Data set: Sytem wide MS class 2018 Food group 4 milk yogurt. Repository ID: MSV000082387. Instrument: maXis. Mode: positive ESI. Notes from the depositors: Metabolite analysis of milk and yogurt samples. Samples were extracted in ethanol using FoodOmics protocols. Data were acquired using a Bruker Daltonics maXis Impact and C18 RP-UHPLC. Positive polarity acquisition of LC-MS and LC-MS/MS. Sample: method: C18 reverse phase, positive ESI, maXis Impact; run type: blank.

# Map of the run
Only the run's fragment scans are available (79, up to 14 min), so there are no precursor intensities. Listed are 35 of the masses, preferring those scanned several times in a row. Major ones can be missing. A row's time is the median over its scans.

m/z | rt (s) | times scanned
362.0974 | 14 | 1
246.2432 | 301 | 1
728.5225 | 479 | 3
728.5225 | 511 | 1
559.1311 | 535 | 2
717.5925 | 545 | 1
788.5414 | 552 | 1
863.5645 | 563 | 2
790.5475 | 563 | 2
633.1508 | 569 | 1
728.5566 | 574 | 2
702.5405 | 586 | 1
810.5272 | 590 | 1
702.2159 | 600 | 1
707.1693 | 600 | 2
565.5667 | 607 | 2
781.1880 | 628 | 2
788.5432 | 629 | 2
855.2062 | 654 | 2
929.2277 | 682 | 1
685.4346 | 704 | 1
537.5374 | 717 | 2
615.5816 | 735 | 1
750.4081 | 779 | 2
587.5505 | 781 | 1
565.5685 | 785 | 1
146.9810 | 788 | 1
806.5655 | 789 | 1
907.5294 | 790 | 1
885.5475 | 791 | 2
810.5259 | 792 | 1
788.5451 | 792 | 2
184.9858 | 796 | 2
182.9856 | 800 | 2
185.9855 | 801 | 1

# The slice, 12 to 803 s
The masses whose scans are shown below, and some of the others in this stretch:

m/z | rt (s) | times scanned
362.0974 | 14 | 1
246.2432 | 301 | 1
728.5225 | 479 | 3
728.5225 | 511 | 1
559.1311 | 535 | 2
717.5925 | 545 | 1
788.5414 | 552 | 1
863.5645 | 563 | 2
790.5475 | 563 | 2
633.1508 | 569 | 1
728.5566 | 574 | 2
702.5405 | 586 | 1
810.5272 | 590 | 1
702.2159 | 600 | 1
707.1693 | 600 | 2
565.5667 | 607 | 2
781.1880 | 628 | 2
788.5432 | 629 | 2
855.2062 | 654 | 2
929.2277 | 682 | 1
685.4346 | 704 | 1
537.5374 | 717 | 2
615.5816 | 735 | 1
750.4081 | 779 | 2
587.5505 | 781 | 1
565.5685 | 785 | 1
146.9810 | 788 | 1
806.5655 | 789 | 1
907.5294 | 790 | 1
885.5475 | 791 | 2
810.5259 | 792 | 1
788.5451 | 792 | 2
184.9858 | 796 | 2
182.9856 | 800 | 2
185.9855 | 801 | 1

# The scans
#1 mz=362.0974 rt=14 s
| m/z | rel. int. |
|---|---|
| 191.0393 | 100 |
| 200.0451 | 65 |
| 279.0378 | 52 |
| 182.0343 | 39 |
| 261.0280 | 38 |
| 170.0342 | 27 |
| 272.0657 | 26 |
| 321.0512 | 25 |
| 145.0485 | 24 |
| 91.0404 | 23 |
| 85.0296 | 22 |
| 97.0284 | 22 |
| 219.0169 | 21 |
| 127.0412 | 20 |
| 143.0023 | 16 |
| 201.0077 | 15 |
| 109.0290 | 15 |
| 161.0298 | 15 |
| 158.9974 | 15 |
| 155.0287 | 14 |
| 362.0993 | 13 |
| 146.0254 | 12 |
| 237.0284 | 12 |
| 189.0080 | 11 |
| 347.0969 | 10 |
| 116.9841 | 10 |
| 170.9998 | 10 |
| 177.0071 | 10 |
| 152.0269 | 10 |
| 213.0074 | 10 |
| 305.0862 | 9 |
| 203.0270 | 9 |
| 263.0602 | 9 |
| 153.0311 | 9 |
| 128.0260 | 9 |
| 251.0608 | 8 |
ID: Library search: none. No confident formula. Neutral losses: C6H10O5 to 200.0451, C6H12O6 to 182.0343.

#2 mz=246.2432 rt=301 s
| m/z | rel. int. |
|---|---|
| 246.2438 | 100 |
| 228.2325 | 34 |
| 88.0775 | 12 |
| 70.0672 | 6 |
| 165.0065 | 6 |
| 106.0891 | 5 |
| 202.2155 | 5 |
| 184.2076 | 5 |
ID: The ion is C14H32NO2+. This scan alone may not settle the call.

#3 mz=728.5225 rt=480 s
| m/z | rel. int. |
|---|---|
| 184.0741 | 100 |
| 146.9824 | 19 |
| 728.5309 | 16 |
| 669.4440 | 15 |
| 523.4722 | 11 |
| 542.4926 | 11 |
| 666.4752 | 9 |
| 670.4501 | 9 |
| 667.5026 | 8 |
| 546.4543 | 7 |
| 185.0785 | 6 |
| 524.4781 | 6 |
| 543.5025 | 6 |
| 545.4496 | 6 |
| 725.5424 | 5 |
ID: Tentative composition C38H76NNaO8P+. (p = 0.84). Class: Glycerophospholipids. This scan alone may not settle the call.
Peak formulas, by exact mass:
146.9824: C2H5NaO4P+
667.5026: C37H73NaO6P+ loss of CH3NO2
669.4440: C35H67NaO8P+ loss of C3H9N

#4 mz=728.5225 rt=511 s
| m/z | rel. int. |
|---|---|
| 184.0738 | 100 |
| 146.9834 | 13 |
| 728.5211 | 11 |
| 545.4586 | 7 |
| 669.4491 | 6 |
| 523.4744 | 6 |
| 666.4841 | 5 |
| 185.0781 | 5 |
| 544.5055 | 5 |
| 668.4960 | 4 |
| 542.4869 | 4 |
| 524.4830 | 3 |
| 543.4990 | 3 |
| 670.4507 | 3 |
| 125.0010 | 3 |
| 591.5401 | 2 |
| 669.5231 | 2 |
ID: C40H75NO8P+; most likely C40H74NO8P as [M+H]+. No structure assigned. (p = 0.89). Class: Glycerophospholipids.
Peak formulas, by exact mass:
146.9834: C4H4O4P+
184.0738: C5H15NO4P+
545.4586: C35H61O4+
666.4841: C38H69NO6P+ loss of C2H6O2
669.4491: C37H66O8P+ loss of C3H9N
728.5211: C40H75NO8P+ precursor

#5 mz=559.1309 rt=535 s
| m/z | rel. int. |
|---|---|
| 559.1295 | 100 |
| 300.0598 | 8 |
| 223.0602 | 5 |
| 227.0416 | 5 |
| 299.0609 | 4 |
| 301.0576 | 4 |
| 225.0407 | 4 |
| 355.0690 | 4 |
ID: Reads as siloxane background ion. This scan alone may not settle the call. (p = 0.93)

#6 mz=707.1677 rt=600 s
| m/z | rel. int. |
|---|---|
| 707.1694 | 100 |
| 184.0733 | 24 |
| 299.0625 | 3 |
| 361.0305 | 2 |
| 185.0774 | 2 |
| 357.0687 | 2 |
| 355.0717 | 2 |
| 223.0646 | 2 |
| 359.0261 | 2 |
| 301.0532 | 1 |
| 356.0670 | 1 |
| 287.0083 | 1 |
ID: Reads as siloxane background ion. This scan alone may not settle the call. (p = 0.93)

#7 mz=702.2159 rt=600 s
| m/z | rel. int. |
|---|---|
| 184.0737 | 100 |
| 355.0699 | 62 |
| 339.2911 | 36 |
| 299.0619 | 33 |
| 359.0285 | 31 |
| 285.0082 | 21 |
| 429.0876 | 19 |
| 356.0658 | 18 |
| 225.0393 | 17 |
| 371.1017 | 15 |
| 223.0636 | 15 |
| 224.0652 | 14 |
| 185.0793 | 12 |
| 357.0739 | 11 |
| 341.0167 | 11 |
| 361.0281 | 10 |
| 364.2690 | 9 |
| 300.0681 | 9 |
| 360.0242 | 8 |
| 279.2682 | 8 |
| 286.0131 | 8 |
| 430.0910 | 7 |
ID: Reads as siloxane background ion. (p = 0.95)

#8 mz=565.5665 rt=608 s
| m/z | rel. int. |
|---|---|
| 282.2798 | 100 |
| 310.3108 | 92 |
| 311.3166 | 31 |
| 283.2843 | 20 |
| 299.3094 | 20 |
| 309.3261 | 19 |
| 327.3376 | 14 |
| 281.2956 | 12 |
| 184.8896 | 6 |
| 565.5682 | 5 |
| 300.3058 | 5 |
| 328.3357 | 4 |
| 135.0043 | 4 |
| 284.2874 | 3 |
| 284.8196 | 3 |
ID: Tentatively N-[2-(hexadecanoylamino)ethyl]octadecanamide, CCCCCCCCCCCCCCCCCC(=O)NCCNC(=O)CCCCCCCCCCCCCCC or a related isomer (C36H72N2O2, [M+H]+). (p = 0.52). Class: Fatty Acyls.
Peak formulas, by exact mass:
281.2956: C18H37N2+
282.2798: C18H36NO+
309.3261: C20H41N2+
310.3108: C20H40NO+
327.3376: C20H43N2O+
565.5682: C36H73N2O2+ precursor
Ranked candidates for C36H72N2O2 [M+H]+:
N-[2-(hexadecanoylamino)ethyl]octadecanamide, CCCCCCCCCCCCCCCCCC(=O)NCCNC(=O)CCCCCCCCCCCCCCC (0.43)
something else (0.57)

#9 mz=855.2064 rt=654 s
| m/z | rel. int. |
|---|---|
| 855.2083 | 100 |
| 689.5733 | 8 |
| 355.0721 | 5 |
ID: Reads as siloxane background ion. This scan alone may not settle the call. (p = 0.93)

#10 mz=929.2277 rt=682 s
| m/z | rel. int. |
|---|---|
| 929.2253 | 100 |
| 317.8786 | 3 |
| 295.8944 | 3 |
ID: Reads as siloxane background ion. This scan alone may not settle the call. (p = 0.93)

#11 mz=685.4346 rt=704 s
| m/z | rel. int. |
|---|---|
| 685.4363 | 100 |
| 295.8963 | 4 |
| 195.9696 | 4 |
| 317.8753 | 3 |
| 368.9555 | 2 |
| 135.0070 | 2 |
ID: The ion is C42H63NaO4P+. Another ion of the same compound would help confirm this.

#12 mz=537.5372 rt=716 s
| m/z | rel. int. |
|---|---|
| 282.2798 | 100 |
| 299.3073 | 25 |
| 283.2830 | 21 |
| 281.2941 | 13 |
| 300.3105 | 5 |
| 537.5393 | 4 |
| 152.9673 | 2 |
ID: Tentatively N-[2-(hexadecanoylamino)ethyl]hexadecanamide, CCCCCCCCCCCCCCCC(=O)NCCNC(=O)CCCCCCCCCCCCCCC or a related isomer (C34H68N2O2, [M+H]+). (p = 0.68). Class: Fatty Acyls.
Peak formulas, by exact mass:
281.2941: C18H37N2+
282.2798: C18H36NO+
299.3073: C18H39N2O+
537.5393: C34H69N2O2+ precursor

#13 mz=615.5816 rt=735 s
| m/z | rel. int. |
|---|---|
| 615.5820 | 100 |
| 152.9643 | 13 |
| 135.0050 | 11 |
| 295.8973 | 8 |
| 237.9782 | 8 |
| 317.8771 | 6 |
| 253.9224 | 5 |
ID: Reads as inorganic or metal-containing ion. (p = 0.80)

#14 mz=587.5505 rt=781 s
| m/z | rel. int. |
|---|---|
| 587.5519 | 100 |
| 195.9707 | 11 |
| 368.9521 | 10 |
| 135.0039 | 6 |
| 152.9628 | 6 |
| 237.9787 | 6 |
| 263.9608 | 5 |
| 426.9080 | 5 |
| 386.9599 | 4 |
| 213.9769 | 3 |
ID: The ion is C36H72N2NaO2+. Another ion of the same compound would help confirm this.

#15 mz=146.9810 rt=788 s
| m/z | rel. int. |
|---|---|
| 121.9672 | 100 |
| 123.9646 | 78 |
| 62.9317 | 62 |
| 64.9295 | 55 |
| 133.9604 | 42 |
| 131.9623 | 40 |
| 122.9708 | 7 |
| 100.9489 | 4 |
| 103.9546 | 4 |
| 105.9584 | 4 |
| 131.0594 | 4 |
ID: Reads as inorganic or metal-containing ion. (p = 0.80)

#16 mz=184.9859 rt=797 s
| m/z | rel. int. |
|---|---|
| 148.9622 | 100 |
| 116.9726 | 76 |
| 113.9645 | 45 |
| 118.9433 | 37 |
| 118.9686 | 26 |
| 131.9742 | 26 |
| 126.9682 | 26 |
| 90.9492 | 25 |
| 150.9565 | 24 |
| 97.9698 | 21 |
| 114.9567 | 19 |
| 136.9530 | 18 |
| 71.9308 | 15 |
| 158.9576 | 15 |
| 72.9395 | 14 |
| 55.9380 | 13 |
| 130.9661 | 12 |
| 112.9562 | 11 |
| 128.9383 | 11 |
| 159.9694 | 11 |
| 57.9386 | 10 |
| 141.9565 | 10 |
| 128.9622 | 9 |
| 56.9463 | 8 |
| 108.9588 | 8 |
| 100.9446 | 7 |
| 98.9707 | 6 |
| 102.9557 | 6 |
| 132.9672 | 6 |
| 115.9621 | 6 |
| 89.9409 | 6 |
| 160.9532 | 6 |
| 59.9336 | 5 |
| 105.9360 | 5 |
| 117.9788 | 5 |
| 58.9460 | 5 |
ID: Reads as inorganic or metal-containing ion. (p = 0.80)

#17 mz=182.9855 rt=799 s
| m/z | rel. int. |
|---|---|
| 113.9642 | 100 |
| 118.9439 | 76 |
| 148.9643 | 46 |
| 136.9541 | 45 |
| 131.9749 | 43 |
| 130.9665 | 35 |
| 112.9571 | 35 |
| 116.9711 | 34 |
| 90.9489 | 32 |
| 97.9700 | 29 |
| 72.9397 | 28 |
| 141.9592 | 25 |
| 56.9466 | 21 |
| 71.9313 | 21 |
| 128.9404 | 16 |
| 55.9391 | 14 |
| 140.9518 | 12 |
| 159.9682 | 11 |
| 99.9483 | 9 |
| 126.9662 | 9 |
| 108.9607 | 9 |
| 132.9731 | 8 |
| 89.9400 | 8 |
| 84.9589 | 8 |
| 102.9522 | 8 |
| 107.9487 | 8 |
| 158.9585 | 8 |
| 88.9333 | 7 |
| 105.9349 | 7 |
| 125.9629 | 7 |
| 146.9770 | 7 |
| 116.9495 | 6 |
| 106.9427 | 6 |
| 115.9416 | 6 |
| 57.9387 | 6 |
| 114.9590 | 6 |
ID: Reads as inorganic or metal-containing ion. (p = 0.80)

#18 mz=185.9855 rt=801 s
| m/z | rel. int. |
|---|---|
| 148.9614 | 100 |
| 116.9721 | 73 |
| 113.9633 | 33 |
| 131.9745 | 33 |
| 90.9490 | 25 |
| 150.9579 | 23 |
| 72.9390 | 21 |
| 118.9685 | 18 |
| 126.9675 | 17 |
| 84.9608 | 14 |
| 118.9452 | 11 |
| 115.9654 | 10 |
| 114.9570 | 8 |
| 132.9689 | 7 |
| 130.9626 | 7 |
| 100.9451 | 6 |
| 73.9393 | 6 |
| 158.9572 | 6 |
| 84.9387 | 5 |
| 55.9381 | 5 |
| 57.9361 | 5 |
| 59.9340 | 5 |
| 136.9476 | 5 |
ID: Reads as inorganic or metal-containing ion. (p = 0.80)

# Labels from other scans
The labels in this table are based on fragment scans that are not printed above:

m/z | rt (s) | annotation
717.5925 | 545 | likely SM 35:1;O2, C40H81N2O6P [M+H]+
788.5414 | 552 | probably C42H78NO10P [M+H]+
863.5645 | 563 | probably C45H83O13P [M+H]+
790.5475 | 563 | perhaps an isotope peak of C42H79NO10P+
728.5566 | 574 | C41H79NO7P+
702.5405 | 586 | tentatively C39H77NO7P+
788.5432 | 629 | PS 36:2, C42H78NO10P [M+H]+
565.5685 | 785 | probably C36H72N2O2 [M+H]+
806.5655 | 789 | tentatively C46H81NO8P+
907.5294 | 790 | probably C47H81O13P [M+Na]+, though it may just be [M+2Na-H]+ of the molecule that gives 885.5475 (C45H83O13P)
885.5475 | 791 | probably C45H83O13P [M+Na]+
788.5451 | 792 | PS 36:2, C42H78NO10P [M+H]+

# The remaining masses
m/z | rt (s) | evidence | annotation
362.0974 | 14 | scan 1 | not assigned
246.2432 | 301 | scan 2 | probably C14H32NO2+
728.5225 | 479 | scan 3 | tentatively C38H76NNaO8P+
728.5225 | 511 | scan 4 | probably C40H74NO8P [M+H]+
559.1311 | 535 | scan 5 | probably a siloxane background ion
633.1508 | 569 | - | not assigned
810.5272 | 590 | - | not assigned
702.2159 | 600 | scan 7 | probably a siloxane background ion
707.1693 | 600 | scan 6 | probably a siloxane background ion
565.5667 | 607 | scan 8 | tentatively N-[2-(hexadecanoylamino)ethyl]octadecanamide or an isomer, C36H72N2O2 [M+H]+, usually a lab contaminant
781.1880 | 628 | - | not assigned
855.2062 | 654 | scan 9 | probably a siloxane background ion
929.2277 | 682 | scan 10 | probably a siloxane background ion
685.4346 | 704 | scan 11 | probably C42H63NaO4P+
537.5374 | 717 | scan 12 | tentatively N-[2-(hexadecanoylamino)ethyl]hexadecanamide or an isomer, C34H68N2O2 [M+H]+, usually a lab contaminant
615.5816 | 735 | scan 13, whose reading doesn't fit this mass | not assigned
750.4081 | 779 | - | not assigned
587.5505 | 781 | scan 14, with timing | probably [M+Na]+ of the molecule that gives 565.5685 (C36H72N2O2)
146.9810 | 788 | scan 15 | probably an inorganic or metal-containing ion
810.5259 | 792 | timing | probably [M+Na]+ of the molecule that gives 788.5451 (PS 36:2)
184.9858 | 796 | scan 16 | probably an inorganic or metal-containing ion
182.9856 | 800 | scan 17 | probably an inorganic or metal-containing ion
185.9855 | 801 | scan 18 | probably an inorganic or metal-containing ion

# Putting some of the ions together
- At 785 s, 2 masses probably come from one molecule, C36H72N2O2: 565.5685 [M+H]+ and 587.5505 [M+Na]+.
- At 792 s, 2 masses probably come from one molecule, PS 36:2 (C42H78NO10P): 788.5451 [M+H]+ and 810.5259 [M+Na]+.